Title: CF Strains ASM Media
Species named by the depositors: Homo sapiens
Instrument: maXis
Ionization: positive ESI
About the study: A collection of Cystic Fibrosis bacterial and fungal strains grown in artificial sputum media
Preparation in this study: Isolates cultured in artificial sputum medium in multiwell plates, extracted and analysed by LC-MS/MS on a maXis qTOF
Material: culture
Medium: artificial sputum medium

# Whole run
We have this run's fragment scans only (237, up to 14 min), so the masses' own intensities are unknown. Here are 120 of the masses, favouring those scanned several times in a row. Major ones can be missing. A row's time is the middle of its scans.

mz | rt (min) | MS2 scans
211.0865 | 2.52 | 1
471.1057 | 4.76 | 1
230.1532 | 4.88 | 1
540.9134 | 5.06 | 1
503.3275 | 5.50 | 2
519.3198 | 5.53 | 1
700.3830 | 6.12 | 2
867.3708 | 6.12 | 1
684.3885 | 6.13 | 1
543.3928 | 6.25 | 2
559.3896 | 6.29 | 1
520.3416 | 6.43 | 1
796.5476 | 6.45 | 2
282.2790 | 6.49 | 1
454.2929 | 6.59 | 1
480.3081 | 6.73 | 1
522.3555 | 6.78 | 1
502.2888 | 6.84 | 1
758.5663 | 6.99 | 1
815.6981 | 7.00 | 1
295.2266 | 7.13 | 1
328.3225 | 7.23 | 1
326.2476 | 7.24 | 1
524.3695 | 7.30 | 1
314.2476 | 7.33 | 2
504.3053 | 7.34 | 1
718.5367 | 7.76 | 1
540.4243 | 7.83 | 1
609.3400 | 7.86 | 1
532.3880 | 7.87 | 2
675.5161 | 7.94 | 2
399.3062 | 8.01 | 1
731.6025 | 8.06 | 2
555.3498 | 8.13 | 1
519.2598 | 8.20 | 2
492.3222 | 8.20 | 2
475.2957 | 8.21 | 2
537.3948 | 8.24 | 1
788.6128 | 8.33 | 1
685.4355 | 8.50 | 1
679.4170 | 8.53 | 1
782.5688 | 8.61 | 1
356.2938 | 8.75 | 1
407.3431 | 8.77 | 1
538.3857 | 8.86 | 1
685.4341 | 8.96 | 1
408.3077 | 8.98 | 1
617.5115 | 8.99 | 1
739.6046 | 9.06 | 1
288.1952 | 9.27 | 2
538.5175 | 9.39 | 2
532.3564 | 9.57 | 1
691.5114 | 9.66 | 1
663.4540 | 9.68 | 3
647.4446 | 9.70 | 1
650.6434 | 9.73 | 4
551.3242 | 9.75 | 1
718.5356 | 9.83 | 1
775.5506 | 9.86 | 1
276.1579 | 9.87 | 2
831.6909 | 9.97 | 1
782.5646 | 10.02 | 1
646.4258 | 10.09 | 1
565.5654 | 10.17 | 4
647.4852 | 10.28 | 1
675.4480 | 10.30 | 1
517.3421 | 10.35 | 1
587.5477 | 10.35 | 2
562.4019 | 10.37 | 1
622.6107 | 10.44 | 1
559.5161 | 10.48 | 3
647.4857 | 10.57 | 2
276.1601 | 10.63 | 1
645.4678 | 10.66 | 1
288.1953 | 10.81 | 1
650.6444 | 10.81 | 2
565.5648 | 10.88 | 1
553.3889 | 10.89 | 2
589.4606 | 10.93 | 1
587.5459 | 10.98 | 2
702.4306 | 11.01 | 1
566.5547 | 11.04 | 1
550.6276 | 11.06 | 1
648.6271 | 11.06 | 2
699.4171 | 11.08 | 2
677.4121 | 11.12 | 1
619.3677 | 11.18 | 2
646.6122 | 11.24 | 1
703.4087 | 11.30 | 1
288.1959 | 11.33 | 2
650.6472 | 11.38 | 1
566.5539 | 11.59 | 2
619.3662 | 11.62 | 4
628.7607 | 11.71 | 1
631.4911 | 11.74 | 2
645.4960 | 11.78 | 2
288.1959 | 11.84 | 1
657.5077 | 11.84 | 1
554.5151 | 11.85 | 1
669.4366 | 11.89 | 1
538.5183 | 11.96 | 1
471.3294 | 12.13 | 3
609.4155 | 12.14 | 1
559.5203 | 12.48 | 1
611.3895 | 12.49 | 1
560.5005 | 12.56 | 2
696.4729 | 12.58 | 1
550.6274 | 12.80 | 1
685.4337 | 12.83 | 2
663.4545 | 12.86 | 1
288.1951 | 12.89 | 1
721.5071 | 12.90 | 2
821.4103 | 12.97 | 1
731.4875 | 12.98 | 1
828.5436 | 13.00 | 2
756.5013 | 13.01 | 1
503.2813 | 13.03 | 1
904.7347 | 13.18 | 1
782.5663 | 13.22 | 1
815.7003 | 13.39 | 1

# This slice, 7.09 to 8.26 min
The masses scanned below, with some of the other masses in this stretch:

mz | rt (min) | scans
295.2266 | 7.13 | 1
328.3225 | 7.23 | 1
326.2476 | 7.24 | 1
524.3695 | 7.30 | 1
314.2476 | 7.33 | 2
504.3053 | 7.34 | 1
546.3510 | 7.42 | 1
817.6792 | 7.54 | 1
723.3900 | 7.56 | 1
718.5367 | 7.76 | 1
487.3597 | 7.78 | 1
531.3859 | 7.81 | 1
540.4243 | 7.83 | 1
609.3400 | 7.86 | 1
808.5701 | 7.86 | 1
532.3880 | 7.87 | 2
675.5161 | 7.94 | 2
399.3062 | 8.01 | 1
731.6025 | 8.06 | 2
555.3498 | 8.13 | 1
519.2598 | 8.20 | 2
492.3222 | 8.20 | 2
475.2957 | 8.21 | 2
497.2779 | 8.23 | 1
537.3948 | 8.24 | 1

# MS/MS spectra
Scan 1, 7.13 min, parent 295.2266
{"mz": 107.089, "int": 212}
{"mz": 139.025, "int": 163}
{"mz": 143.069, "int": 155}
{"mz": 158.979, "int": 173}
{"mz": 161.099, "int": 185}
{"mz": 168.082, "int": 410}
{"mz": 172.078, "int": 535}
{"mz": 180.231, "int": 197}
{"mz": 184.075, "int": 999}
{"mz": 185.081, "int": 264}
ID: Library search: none. Formula: undetermined.

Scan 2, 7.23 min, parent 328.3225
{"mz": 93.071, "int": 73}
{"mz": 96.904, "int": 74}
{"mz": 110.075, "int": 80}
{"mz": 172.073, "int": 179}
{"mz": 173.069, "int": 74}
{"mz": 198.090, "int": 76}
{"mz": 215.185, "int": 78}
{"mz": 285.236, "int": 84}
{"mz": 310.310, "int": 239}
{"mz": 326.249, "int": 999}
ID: Best ion formula, uncertain: C20H42NO2+. Some main peaks are unassigned, so the spectrum may be mixed.

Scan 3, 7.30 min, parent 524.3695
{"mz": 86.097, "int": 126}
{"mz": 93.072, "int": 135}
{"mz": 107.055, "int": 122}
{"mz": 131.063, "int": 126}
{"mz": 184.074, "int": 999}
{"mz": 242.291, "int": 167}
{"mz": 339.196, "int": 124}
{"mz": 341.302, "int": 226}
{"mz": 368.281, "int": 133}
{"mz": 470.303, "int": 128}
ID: Best ion formula, uncertain: C26H55NO7P+.

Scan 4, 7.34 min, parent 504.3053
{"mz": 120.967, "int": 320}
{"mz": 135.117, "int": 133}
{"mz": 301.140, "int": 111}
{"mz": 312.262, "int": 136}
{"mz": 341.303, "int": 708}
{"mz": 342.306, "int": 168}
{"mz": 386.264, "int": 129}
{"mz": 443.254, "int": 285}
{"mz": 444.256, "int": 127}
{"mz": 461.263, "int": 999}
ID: Probably LPE 18:0, C23H48NO7P, as [M+Na]+. Estimated probability 0.81.

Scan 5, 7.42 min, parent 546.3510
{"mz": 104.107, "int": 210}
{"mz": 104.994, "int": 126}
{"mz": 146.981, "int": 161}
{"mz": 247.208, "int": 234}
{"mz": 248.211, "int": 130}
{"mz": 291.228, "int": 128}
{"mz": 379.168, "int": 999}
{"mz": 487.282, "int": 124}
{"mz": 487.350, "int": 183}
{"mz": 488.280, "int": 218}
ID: The ion is C26H54NNaO7P+. This scan alone may not settle the call.

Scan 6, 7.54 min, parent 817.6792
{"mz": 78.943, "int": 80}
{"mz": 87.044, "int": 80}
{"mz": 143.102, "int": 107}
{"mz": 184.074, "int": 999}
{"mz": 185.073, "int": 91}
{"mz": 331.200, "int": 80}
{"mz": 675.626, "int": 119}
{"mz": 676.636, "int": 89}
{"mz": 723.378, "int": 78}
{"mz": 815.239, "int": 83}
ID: A weak lead: PC O-38:2, C46H90NO7P, [M+NH4]+. Estimated probability 0.67.

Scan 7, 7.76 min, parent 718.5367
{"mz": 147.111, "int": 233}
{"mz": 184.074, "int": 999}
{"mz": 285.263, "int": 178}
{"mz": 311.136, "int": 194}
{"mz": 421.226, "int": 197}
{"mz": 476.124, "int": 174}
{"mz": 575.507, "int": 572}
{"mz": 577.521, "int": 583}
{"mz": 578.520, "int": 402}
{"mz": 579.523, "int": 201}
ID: Best ion formula, uncertain: C39H77NO8P+. Estimated probability 0.90. Class: Glycerophospholipids.

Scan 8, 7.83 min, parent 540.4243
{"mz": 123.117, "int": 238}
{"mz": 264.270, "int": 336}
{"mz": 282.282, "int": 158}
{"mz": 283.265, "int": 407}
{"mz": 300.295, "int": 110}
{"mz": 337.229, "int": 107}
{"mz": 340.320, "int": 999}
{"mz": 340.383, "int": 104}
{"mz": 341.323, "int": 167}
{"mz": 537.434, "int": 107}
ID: Best ion formula, uncertain: C31H58NO6+. Estimated probability 0.64.

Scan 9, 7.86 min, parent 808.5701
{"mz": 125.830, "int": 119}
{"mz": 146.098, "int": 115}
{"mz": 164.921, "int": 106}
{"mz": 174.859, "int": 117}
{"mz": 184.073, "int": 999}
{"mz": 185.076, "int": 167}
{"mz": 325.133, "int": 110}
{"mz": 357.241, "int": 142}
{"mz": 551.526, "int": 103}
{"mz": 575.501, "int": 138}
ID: C42H83NO11P+; most likely C42H82NO11P as [M+H]+. No structure assigned. Estimated probability 0.77.

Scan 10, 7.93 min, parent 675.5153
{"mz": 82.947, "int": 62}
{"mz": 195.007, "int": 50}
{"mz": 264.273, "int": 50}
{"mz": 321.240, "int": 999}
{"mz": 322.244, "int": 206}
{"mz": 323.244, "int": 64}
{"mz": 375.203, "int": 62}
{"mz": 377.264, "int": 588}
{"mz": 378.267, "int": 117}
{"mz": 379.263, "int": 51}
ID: Best ion formula, uncertain: C39H72NaO7+. Estimated probability 0.50.

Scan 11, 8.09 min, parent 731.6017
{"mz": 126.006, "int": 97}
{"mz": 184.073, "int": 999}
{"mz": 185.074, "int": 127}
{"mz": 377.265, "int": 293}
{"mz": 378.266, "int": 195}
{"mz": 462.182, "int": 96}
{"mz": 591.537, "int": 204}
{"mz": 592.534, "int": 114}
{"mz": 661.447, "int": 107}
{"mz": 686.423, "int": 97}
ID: Best ion formula, uncertain: C41H84N2O6P+. This scan alone may not settle the call. Estimated probability 0.85.

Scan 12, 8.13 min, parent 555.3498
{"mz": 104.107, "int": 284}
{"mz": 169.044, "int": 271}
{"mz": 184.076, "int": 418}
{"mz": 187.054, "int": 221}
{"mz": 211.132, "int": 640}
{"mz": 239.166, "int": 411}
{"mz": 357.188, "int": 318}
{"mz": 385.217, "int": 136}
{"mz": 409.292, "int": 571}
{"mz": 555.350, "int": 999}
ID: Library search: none. Formula: undetermined. Losses from the precursor: C6H10O4 to 409.292. Fragments with one fitting formula: 104.107 C5H14NO+.

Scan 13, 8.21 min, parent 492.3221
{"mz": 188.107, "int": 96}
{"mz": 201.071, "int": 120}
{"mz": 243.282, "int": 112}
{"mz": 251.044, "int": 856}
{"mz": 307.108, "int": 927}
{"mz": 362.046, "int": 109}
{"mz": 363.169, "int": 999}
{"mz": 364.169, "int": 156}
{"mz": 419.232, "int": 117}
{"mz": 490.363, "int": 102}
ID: Best ion formula, uncertain: C30H42N3O3+. Estimated probability 0.59.

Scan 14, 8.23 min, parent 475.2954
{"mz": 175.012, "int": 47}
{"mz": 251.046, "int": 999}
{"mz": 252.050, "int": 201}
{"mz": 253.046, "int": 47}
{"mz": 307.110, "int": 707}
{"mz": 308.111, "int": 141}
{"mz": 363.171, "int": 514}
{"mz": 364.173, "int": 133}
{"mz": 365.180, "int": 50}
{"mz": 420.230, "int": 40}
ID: C28H44O4P+; most likely C28H43O4P as [M+H]+. No structure assigned. Estimated probability 0.87. Class: Organic phosphoric acids and derivatives.

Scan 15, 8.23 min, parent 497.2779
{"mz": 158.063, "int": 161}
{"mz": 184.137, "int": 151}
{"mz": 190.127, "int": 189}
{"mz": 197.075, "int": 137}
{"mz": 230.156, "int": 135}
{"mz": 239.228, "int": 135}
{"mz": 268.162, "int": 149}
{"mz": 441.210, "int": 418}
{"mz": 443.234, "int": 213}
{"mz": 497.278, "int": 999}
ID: Appears at about the same time as scan 14, and the two masses fit one molecule, C28H43O4P, as [M+H]+ there and [M+Na]+ here. That would make the ion C28H43NaO4P+.

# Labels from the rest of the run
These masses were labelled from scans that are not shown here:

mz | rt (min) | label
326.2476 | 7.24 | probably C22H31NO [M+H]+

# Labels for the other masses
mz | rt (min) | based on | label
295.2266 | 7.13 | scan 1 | unknown
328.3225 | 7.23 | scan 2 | tentatively C20H42NO2+ (the spectrum may be mixed)
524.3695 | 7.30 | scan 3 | tentatively C26H55NO7P+
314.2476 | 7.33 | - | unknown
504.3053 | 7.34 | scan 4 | likely LPE 18:0, C23H48NO7P [M+Na]+
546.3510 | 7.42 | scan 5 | probably C26H54NNaO7P+
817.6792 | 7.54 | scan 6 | tentatively PC O-38:2, C46H90NO7P [M+NH4]+
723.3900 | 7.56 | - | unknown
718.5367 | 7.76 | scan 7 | tentatively C39H77NO8P+
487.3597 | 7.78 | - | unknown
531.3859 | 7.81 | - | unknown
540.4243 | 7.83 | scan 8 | tentatively C31H58NO6+
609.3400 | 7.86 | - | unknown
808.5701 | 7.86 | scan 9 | probably C42H82NO11P [M+H]+
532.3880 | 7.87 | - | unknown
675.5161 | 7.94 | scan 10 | tentatively C39H72NaO7+
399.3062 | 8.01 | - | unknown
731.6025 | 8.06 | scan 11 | tentatively C41H84N2O6P+
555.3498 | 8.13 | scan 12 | unknown
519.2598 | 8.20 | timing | probably [M+2Na-H]+ of the molecule that gives 475.2957 (C28H43O4P)
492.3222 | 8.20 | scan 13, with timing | tentatively C30H42N3O3+, though it may just be [M+NH4]+ of the molecule that gives 475.2957 (C28H43O4P)
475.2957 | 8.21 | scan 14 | probably C28H43O4P [M+H]+
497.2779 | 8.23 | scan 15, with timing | probably [M+Na]+ of the molecule that gives 475.2957 (C28H43O4P)
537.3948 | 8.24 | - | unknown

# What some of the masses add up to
- At 8.21 min, 3 masses probably come from one molecule, C28H43O4P: 475.2957 [M+H]+, 497.2779 [M+Na]+ and 519.2598 [M+2Na-H]+.